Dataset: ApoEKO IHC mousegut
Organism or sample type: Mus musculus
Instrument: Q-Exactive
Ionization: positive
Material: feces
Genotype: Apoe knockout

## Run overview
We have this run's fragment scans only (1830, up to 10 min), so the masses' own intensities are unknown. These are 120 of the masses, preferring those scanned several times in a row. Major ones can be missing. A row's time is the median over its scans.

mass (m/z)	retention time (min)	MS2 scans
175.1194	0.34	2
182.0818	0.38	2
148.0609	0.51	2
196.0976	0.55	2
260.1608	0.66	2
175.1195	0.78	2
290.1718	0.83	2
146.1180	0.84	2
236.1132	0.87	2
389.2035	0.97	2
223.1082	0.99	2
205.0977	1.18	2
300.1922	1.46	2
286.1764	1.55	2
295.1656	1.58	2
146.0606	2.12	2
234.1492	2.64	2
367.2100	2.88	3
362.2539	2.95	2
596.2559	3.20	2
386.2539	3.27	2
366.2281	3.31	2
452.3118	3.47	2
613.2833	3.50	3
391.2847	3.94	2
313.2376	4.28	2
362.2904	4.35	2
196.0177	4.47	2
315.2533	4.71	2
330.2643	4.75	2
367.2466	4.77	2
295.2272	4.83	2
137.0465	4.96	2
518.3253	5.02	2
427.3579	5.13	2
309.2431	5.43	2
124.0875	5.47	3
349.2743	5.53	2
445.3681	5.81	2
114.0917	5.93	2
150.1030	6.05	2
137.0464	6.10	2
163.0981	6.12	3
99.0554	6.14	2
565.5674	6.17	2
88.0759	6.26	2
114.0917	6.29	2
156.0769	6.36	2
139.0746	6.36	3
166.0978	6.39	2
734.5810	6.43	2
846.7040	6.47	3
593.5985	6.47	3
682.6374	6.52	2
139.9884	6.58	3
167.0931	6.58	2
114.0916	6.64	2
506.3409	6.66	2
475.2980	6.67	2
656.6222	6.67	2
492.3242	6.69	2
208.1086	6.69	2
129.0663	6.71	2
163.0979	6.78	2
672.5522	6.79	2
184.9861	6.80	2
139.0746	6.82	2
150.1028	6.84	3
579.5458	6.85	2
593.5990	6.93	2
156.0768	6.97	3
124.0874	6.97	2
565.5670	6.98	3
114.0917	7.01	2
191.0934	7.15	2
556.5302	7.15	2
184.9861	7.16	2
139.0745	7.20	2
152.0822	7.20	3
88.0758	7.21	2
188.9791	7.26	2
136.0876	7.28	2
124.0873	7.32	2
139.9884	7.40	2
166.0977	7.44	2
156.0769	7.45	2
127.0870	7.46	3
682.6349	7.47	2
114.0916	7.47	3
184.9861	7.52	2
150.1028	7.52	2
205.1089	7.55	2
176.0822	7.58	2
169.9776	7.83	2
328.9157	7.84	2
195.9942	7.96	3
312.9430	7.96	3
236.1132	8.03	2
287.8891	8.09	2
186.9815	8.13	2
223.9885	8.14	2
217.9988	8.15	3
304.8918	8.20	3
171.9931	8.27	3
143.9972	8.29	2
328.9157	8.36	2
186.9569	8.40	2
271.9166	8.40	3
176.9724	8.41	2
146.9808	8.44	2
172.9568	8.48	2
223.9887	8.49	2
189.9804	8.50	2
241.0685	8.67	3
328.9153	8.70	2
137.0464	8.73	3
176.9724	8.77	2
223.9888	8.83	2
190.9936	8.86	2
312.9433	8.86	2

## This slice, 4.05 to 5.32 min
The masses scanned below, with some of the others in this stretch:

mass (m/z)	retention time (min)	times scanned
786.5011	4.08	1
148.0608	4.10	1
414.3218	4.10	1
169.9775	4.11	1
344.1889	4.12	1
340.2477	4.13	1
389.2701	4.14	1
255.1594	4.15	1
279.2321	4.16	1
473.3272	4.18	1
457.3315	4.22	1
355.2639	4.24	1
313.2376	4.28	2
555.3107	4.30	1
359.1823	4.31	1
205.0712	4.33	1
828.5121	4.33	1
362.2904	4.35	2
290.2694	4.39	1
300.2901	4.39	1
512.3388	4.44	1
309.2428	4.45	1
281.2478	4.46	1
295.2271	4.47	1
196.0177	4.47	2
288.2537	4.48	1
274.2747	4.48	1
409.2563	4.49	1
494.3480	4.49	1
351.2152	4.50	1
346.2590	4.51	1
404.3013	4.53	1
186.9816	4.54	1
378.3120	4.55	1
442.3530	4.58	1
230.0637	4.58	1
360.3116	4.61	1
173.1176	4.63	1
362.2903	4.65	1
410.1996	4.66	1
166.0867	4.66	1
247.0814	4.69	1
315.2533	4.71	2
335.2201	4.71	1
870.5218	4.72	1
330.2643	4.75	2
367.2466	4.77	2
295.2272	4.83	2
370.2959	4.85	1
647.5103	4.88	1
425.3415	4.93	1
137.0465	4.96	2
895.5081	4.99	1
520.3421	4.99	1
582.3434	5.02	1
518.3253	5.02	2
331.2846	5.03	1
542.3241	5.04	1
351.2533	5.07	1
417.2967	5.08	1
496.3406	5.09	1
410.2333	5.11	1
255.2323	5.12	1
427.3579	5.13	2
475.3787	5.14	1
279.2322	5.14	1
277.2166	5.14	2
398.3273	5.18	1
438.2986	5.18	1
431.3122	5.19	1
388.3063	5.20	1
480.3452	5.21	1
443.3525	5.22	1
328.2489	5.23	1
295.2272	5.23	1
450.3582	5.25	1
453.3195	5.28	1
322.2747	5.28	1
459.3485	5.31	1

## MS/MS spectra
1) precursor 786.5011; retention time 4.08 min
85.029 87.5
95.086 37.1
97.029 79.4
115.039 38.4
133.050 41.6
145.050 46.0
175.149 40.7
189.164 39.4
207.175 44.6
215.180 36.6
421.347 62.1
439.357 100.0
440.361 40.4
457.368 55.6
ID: Composition C41H72NO13+; not identified further.
Assigned peaks: 457.368 = C30H49O3+; 439.357 = C30H47O2+; 421.347 = C30H45O+; 215.180 = C16H23+; 207.175 = C14H23O+; 189.164 = C14H21+; 175.149 = C13H19+; 145.050 = C6H9O4+; 133.050 = C5H9O4+; 115.039 = C5H7O3+; 97.029 = C5H5O2+; 95.086 = C7H11+; 85.029 = C4H5O2+

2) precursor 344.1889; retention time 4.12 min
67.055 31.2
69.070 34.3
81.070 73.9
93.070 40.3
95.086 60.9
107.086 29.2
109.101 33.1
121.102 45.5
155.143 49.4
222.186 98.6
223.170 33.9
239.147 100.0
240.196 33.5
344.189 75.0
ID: Composition C17H30NO4S+; not identified further.
Assigned peaks: 344.189 = C17H30NO4S+ (precursor); 240.196 = C14H26NO2+; 239.147 = C14H23OS+; 223.170 = C14H23O2+; 222.186 = C14H24NO+; 155.143 = C10H19O+; 121.102 = C9H13+; 109.101 = C8H13+; 107.086 = C8H11+; 95.086 = C7H11+; 93.070 = C7H9+; 81.070 = C6H9+; 69.070 = C5H9+; 67.055 = C5H7+

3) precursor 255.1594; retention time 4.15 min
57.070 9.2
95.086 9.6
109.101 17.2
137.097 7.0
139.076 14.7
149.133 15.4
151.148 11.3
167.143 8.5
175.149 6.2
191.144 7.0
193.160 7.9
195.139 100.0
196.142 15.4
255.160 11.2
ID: Composition C14H23O4+; not identified further.
Assigned peaks: 255.160 = C14H23O4+ (precursor); 195.139 = C12H19O2+ (loss of C2H4O2); 193.160 = C13H21O+ (loss of CH2O3); 191.144 = C13H19O+ (loss of CH2O2 + H2O); 175.149 = C13H19+ (loss of CH4O4); 167.143 = C11H19O+ (loss of C3H4O3); 151.148 = C11H19+; 149.133 = C11H17+; 139.076 = C8H11O2+; 137.097 = C9H13O+; 109.101 = C8H13+; 95.086 = C7H11+; 57.070 = C4H9+

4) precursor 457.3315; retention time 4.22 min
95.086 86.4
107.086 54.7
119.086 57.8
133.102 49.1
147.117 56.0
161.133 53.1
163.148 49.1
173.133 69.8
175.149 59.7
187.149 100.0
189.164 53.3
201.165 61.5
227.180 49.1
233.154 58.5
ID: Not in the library, but it fragments like Platanic acid (CC(=O)C1CCC2(C(=O)O)CCC3(C)C(CCC4C5(C)CCC(O)C(C)(C)C5CCC43C)C12) offset by -2.0157 = -H2. Likely C29H44O4, observed as [M+H]+. Likely change: two fewer hydrogens (one more ring or double bond). Treat the relationship as a lead only.
Assigned peaks: 233.154 = C15H21O2+; 201.165 = C15H21+; 189.164 = C14H21+; 187.149 = C14H19+; 175.149 = C13H19+; 173.133 = C13H17+; 163.148 = C12H19+; 161.133 = C12H17+; 147.117 = C11H15+; 133.102 = C10H13+; 119.086 = C9H11+; 107.086 = C8H11+; 95.086 = C7H11+

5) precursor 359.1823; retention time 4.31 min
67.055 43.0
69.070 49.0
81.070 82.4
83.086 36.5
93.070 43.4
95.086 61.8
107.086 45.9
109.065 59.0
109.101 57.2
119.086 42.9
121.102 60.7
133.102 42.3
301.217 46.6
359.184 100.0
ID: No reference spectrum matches. Formula candidates: C16H27N2O7+, score 0.85. Top candidate: [M+H]+ of C16H26N2O7. Assuming C16H27N2O7+: assigned product ions: 133.102 C10H13+, 121.102 C9H13+, 119.086 C9H11+, 109.101 C8H13+, 109.065 C7H9O+, 107.086 C8H11+, 95.086 C7H11+, 93.070 C7H9+, 83.086 C6H11+, 81.070 C6H9+, 69.070 C5H9+, 67.055 C5H7+.

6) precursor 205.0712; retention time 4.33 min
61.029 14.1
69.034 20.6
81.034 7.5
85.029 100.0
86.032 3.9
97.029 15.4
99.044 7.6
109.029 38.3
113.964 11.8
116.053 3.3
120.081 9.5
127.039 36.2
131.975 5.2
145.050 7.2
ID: Composition C8H13O6+; not identified further.
Assigned peaks: 145.050 = C6H9O4+ (loss of C2H4O2); 127.039 = C6H7O3+ (loss of C2H6O3); 109.029 = C6H5O2+; 99.044 = C5H7O2+; 97.029 = C5H5O2+; 85.029 = C4H5O2+; 81.034 = C5H5O+; 69.034 = C4H5O+; 61.029 = C2H5O2+

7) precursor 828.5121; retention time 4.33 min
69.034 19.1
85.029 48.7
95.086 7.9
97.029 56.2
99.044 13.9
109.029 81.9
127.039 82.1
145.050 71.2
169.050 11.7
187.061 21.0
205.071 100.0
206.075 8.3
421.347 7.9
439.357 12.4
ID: Ion C43H74NO14+, likely [M+NH4]+ of C43H70O14; structure open. Likely class: Prenol lipids.
Assigned peaks: 439.357 = C30H47O2+; 421.347 = C30H45O+; 205.071 = C8H13O6+; 187.061 = C8H11O5+; 169.050 = C8H9O4+; 145.050 = C6H9O4+; 127.039 = C6H7O3+; 109.029 = C6H5O2+; 99.044 = C5H7O2+; 97.029 = C5H5O2+; 95.086 = C7H11+; 85.029 = C4H5O2+; 69.034 = C4H5O+

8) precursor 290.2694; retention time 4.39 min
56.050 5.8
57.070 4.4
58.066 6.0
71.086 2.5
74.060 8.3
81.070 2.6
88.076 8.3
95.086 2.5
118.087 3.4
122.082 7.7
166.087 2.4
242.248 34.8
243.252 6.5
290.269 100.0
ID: Composition C16H36NO3+; not identified further. Likely class: Organonitrogen compounds.
Assigned peaks: 290.269 = C16H36NO3+ (precursor); 242.248 = C15H32NO+ (loss of CH4O2); 122.082 = C4H12NO3+; 118.087 = C5H12NO2+; 95.086 = C7H11+; 88.076 = C4H10NO+; 81.070 = C6H9+; 74.060 = C3H8NO+; 71.086 = C5H11+; 58.066 = C3H8N+; 57.070 = C4H9+; 56.050 = C3H6N+

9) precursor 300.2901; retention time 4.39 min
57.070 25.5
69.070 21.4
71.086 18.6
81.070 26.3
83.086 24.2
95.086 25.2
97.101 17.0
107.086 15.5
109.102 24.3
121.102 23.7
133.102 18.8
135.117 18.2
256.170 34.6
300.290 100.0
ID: Composition C18H38NO2+; not identified further. Likely class: Fatty Acyls.
Assigned peaks: 300.290 = C18H38NO2+ (precursor); 135.117 = C10H15+; 133.102 = C10H13+; 121.102 = C9H13+; 109.102 = C8H13+; 107.086 = C8H11+; 97.101 = C7H13+; 95.086 = C7H11+; 83.086 = C6H11+; 81.070 = C6H9+; 71.086 = C5H11+; 69.070 = C5H9+; 57.070 = C4H9+

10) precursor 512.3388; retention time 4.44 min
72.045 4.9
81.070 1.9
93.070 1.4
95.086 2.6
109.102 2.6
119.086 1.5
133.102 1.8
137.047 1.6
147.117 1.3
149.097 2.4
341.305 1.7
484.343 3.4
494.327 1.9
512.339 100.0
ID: Formula only (level 4): ion C31H46NO5+; adduct uncertain.
Assigned peaks: 512.339 = C31H46NO5+ (precursor); 494.327 = C31H44NO4+ (loss of H2O); 484.343 = C30H46NO4+ (loss of CO); 341.305 = C21H41O3+; 149.097 = C10H13O+; 147.117 = C11H15+; 133.102 = C10H13+; 119.086 = C9H11+; 109.102 = C8H13+; 95.086 = C7H11+; 93.070 = C7H9+; 81.070 = C6H9+; 72.045 = C3H6NO+

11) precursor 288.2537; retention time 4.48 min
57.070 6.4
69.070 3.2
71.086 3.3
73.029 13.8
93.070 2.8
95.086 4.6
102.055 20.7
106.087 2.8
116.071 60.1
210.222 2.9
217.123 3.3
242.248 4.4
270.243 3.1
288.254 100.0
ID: Ion C16H34NO3+, likely [M+H]+ of C16H33NO3; structure open.
Candidates for C16H33NO3 [M+H]+, with the chance of each: 2-(dodecylamino)-3-hydroxybutanoic acid, CCCCCCCCCCCCNC(C(=O)O)C(C)O, p=27%; CCCCCCCCCCCCCNC(CO)C(=O)O, p=4%; none of these, p=69%
Assigned peaks: 288.254 = C16H34NO3+ (precursor); 270.243 = C16H32NO2+ (loss of H2O); 242.248 = C15H32NO+ (loss of CH2O2); 210.222 = C14H28N+ (loss of C2H6O3); 116.071 = C5H10NO2+; 106.087 = C4H12NO2+; 102.055 = C4H8NO2+; 95.086 = C7H11+; 93.070 = C7H9+; 73.029 = C3H5O2+; 71.086 = C5H11+; 69.070 = C5H9+; 57.070 = C4H9+

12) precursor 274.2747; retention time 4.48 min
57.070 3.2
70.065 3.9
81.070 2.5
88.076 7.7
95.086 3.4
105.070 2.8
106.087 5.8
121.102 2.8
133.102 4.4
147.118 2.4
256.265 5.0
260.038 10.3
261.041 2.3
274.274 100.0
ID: Composition C16H36NO2+; not identified further.
Assigned peaks: 274.274 = C16H36NO2+ (precursor); 256.265 = C16H34NO+ (loss of H2O); 121.102 = C9H13+; 95.086 = C7H11+; 81.070 = C6H9+; 57.070 = C4H9+

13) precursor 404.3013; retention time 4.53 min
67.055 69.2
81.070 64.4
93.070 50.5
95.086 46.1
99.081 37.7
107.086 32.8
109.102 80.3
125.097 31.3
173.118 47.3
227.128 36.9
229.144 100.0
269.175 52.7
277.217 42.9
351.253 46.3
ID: Ion C21H42NO6+, likely [M+NH4]+ of C21H38O6; structure open.
Assigned peaks: 351.253 = C21H35O4+ (loss of 2 H2O + NH3); 277.217 = C18H29O2+; 229.144 = C12H21O4+; 173.118 = C9H17O3+; 125.097 = C8H13O+; 109.102 = C8H13+; 107.086 = C8H11+; 99.081 = C6H11O+; 95.086 = C7H11+; 93.070 = C7H9+; 81.070 = C6H9+; 67.055 = C5H7+

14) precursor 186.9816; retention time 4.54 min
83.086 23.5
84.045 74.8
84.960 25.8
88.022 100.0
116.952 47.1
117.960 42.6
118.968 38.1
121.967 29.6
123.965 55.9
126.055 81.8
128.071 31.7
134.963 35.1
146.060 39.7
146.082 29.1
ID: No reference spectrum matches. No formula scored well.

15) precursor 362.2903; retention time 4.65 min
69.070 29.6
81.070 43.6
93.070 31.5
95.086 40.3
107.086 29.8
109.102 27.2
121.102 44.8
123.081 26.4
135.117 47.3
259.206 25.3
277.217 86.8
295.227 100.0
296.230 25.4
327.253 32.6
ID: Ion C19H40NO5+, likely [M+NH4]+ of C19H36O5; structure open. Likely class: Fatty Acyls.
Assigned peaks: 327.253 = C19H35O4+ (loss of H2O + NH3); 295.227 = C18H31O3+; 277.217 = C18H29O2+; 259.206 = C18H27O+; 135.117 = C10H15+; 123.081 = C8H11O+; 121.102 = C9H13+; 109.102 = C8H13+; 107.086 = C8H11+; 95.086 = C7H11+; 93.070 = C7H9+; 81.070 = C6H9+; 69.070 = C5H9+

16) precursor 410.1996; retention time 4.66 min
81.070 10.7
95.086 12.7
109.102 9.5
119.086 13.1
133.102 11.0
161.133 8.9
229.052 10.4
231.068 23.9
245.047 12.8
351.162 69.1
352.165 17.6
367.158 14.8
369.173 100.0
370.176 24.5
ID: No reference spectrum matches. No formula scored well. Low-mass fragments fit 161.133 C12H17+, 133.102 C10H13+, 119.086 C9H11+, 109.102 C8H13+, 95.086 C7H11+, 81.070 C6H9+.

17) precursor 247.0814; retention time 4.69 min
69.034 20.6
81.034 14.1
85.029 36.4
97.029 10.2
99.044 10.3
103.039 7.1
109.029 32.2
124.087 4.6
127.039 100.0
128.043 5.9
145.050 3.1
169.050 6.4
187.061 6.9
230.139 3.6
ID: Composition C10H15O7+; not identified further.
Assigned peaks: 187.061 = C8H11O5+ (loss of C2H4O2); 169.050 = C8H9O4+ (loss of C2H6O3); 127.039 = C6H7O3+; 109.029 = C6H5O2+; 103.039 = C4H7O3+; 99.044 = C5H7O2+; 97.029 = C5H5O2+; 85.029 = C4H5O2+; 81.034 = C5H5O+; 69.034 = C4H5O+

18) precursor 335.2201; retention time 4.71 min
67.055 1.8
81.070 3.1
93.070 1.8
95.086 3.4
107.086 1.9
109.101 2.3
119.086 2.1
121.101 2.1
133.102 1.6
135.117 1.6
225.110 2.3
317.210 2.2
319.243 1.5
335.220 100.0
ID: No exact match. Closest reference: FA 18:3 ([M+Na]+ 301.2138), shifted by +34.0055 (+H2O2). Likely C18H32O4, observed as [M+Na]+. The formula is firmer than the structure.
Assigned peaks: 335.220 = C18H32NaO4+ (precursor); 317.210 = C18H30NaO3+ (loss of H2O); 225.110 = C10H18NaO4+; 133.102 = C10H13+; 121.101 = C9H13+; 119.086 = C9H11+; 109.101 = C8H13+; 107.086 = C8H11+; 95.086 = C7H11+; 93.070 = C7H9+; 81.070 = C6H9+; 67.055 = C5H7+

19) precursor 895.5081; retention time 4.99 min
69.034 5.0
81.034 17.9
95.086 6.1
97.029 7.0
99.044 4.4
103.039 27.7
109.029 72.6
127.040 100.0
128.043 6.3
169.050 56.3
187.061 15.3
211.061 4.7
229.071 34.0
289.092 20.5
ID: Composition C47H75O16+; not identified further.
Assigned peaks: 289.092 = C12H17O8+; 229.071 = C10H13O6+; 211.061 = C10H11O5+; 187.061 = C8H11O5+; 169.050 = C8H9O4+; 127.040 = C6H7O3+; 109.029 = C6H5O2+; 103.039 = C4H7O3+; 99.044 = C5H7O2+; 97.029 = C5H5O2+; 95.086 = C7H11+; 81.034 = C5H5O+; 69.034 = C4H5O+

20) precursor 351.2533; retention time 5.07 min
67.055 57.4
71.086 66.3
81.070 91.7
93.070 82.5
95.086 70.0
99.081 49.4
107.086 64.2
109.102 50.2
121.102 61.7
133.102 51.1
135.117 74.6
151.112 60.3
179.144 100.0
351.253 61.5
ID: Composition C21H35O4+; not identified further.
Assigned peaks: 351.253 = C21H35O4+ (precursor); 179.144 = C12H19O+; 151.112 = C10H15O+; 135.117 = C10H15+; 133.102 = C10H13+; 121.102 = C9H13+; 109.102 = C8H13+; 107.086 = C8H11+; 99.081 = C6H11O+; 95.086 = C7H11+; 93.070 = C7H9+; 81.070 = C6H9+; 71.086 = C5H11+; 67.055 = C5H7+

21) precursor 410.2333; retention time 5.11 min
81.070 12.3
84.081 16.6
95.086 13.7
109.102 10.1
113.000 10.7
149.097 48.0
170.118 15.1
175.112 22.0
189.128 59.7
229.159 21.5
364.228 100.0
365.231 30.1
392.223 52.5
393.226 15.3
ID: Ion C25H32NO4+, likely [M+H]+ of C25H31NO4; structure open.
Assigned peaks: 392.223 = C25H30NO3+ (loss of H2O); 364.228 = C24H30NO2+ (loss of CH2O2); 229.159 = C16H21O+; 189.128 = C13H17O+; 175.112 = C12H15O+; 170.118 = C9H16NO2+; 149.097 = C10H13O+; 109.102 = C8H13+; 95.086 = C7H11+; 84.081 = C5H10N+; 81.070 = C6H9+

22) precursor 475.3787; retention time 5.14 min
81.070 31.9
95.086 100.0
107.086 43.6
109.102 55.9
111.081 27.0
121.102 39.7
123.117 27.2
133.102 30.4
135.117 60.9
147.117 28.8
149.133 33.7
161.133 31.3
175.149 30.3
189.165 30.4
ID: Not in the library, but it fragments like 22-Hydoxy-2-hopen-1-one (CC(C)(O)C1CCC2(C)C1CCC1(C)C2CCC2C3(C)C(=O)C=CC(C)(C)C3CCC21C) offset by +34.0055 = +H2O2. Likely C30H50O4, observed as [M+H]+. Most simply two hydroxyls across a double bond, position undetermined. Treat the relationship as a lead only.
Assigned peaks: 189.165 = C14H21+; 175.149 = C13H19+; 161.133 = C12H17+; 149.133 = C11H17+; 147.117 = C11H15+; 135.117 = C10H15+; 133.102 = C10H13+; 123.117 = C9H15+; 121.102 = C9H13+; 109.102 = C8H13+; 107.086 = C8H11+; 95.086 = C7H11+; 81.070 = C6H9+

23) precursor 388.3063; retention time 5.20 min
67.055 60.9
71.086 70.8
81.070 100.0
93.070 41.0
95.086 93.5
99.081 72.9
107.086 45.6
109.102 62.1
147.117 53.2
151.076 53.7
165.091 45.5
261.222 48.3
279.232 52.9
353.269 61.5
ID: Ion C21H42NO5+, likely [M+NH4]+ of C21H38O5; structure open.
Assigned peaks: 353.269 = C21H37O4+ (loss of H2O + NH3); 279.232 = C18H31O2+; 261.222 = C18H29O+; 165.091 = C10H13O2+; 151.076 = C9H11O2+; 147.117 = C11H15+; 109.102 = C8H13+; 107.086 = C8H11+; 99.081 = C6H11O+; 95.086 = C7H11+; 93.070 = C7H9+; 81.070 = C6H9+; 71.086 = C5H11+; 67.055 = C5H7+

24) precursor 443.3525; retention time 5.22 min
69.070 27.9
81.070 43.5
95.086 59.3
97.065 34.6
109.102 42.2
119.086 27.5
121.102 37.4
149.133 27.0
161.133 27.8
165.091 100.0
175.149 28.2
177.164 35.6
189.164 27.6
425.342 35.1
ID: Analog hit: 24(S)-hydroxycholesterol | CC(C)C(O)CCC(C)C1CCC2C3CC=C4CC(O)CCC4(C)C3CCC12C | [M+H-H2O]+ | delta +58.0055 | +C2H2O2. Ion formula C29H47O3+. The formula is firmer than the structure.
Assigned peaks: 425.342 = C29H45O2+ (loss of H2O); 189.164 = C14H21+; 177.164 = C13H21+; 175.149 = C13H19+; 165.091 = C10H13O2+; 161.133 = C12H17+; 149.133 = C11H17+; 121.102 = C9H13+; 119.086 = C9H11+; 109.102 = C8H13+; 95.086 = C7H11+; 81.070 = C6H9+; 69.070 = C5H9+

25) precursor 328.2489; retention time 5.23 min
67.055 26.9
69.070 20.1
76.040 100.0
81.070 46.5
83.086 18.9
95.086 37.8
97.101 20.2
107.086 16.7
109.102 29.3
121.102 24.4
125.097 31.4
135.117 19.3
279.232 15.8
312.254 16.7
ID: Composition C18H34NO4+; not identified further. Likely class: Carboxylic acids and derivatives.
Assigned peaks: 135.117 = C10H15+; 125.097 = C8H13O+; 121.102 = C9H13+; 109.102 = C8H13+; 107.086 = C8H11+; 97.101 = C7H13+; 95.086 = C7H11+; 83.086 = C6H11+; 81.070 = C6H9+; 76.040 = C2H6NO2+; 69.070 = C5H9+; 67.055 = C5H7+

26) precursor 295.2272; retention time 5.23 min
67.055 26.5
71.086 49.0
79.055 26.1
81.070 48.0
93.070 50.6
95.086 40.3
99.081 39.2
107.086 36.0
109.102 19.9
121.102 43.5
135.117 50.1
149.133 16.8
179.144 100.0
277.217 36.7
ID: [M+H]+ of FA 18:3;O, C18H30O3; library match, given at the level the spectrum supports.
Assigned peaks: 277.217 = C18H29O2+ (loss of H2O); 179.144 = C12H19O+; 149.133 = C11H17+; 135.117 = C10H15+; 121.102 = C9H13+; 109.102 = C8H13+; 107.086 = C8H11+; 99.081 = C6H11O+; 95.086 = C7H11+; 93.070 = C7H9+; 81.070 = C6H9+; 79.055 = C6H7+; 71.086 = C5H11+; 67.055 = C5H7+

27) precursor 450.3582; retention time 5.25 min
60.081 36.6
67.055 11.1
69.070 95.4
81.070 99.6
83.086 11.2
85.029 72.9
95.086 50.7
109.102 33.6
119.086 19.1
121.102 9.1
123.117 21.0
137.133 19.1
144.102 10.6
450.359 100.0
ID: Composition C27H48NO4+; not identified further.
Assigned peaks: 450.359 = C27H48NO4+ (precursor); 144.102 = C7H14NO2+; 137.133 = C10H17+; 123.117 = C9H15+; 121.102 = C9H13+; 119.086 = C9H11+; 109.102 = C8H13+; 95.086 = C7H11+; 85.029 = C4H5O2+; 83.086 = C6H11+; 81.070 = C6H9+; 69.070 = C5H9+; 67.055 = C5H7+; 60.081 = C3H10N+

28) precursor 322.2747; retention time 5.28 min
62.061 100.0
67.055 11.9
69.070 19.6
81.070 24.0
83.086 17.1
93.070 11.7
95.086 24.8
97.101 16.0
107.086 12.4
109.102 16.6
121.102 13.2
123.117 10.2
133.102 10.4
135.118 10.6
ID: Composition C20H36NO2+; not identified further.
Assigned peaks: 135.118 = C10H15+; 133.102 = C10H13+; 123.117 = C9H15+; 121.102 = C9H13+; 109.102 = C8H13+; 107.086 = C8H11+; 97.101 = C7H13+; 95.086 = C7H11+; 93.070 = C7H9+; 83.086 = C6H11+; 81.070 = C6H9+; 69.070 = C5H9+; 67.055 = C5H7+; 62.061 = C2H8NO+

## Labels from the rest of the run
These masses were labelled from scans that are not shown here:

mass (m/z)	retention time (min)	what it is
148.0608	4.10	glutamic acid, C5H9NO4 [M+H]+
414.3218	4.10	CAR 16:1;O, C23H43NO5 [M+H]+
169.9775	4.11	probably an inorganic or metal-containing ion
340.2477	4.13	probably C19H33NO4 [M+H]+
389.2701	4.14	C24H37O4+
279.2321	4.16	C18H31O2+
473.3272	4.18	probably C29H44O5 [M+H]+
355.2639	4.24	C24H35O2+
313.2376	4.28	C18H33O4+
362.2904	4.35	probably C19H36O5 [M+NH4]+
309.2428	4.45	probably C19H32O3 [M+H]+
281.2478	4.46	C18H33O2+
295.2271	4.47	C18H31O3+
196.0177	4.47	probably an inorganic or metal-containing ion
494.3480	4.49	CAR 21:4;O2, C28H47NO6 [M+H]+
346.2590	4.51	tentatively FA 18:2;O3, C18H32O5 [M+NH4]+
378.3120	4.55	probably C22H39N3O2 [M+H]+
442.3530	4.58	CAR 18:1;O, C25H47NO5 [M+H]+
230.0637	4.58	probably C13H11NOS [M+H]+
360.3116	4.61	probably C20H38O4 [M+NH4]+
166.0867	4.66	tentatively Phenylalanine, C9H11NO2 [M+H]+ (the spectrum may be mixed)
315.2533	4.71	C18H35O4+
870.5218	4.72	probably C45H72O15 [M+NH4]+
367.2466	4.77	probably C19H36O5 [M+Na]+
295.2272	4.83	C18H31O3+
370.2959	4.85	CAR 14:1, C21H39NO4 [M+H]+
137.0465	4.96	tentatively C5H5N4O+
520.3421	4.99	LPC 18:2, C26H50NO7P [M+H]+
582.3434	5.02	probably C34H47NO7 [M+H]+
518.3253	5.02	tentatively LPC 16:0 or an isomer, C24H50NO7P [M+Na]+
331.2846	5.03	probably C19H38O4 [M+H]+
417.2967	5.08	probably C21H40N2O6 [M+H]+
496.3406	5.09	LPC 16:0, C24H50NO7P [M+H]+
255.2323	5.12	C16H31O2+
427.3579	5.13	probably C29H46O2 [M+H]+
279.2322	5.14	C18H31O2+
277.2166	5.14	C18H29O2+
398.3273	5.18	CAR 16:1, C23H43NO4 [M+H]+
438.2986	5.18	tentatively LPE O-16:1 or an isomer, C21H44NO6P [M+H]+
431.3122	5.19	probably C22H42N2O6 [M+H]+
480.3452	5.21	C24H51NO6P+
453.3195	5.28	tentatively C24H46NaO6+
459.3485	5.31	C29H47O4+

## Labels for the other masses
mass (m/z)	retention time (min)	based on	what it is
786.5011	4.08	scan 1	C41H72NO13+
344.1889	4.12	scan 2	C17H30NO4S+
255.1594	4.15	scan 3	C14H23O4+
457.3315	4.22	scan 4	probably C29H44O4 [M+H]+
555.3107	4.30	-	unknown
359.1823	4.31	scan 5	unknown
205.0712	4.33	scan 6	C8H13O6+
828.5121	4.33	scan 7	probably C43H70O14 [M+NH4]+
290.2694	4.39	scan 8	C16H36NO3+
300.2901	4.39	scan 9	C18H38NO2+
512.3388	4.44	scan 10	C31H46NO5+
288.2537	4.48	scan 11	probably C16H33NO3 [M+H]+
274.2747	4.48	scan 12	C16H36NO2+
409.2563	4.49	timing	probably [M+Na]+ of the molecule that gives 404.3013 (C21H38O6)
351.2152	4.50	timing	probably [M+Na]+ of the molecule that gives 346.2590 (tentatively FA 18:2;O3)
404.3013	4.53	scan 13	probably C21H38O6 [M+NH4]+
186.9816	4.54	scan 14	unknown
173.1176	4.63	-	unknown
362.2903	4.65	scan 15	probably C19H36O5 [M+NH4]+
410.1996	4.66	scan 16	unknown
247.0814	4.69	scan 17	C10H15O7+
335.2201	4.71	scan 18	probably C18H32O4 [M+Na]+
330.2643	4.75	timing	probably [M+NH4]+ of the molecule that gives 335.2201 (C18H32O4)
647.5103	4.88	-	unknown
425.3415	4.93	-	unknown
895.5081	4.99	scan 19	C47H75O16+
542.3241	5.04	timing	probably [M+Na]+ of the molecule that gives 520.3421 (LPC 18:2)
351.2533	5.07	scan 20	C21H35O4+
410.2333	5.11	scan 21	probably C25H31NO4 [M+H]+
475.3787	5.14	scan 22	probably C30H50O4 [M+H]+
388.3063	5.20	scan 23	probably C21H38O5 [M+NH4]+
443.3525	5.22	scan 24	C29H47O3+
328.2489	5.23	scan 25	C18H34NO4+
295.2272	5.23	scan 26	putatively FA 18:3;O, C18H30O3 [M+H]+
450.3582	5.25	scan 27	C27H48NO4+
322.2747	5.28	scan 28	C20H36NO2+

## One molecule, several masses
- At 4.51 min, 2 masses probably come from one molecule, tentatively FA 18:2;O3 (C18H32O5): 346.2590 [M+NH4]+ and 351.2152 [M+Na]+.
- At 4.53 min, 2 masses probably come from one molecule, C21H38O6: 404.3013 [M+NH4]+ and 409.2563 [M+Na]+.
- At 4.71 min, 2 masses probably come from one molecule, C18H32O4: 335.2201 [M+Na]+ and 330.2643 [M+NH4]+.
- At 4.99 min, 2 masses probably come from one molecule, LPC 18:2 (C26H50NO7P): 520.3421 [M+H]+ and 542.3241 [M+Na]+.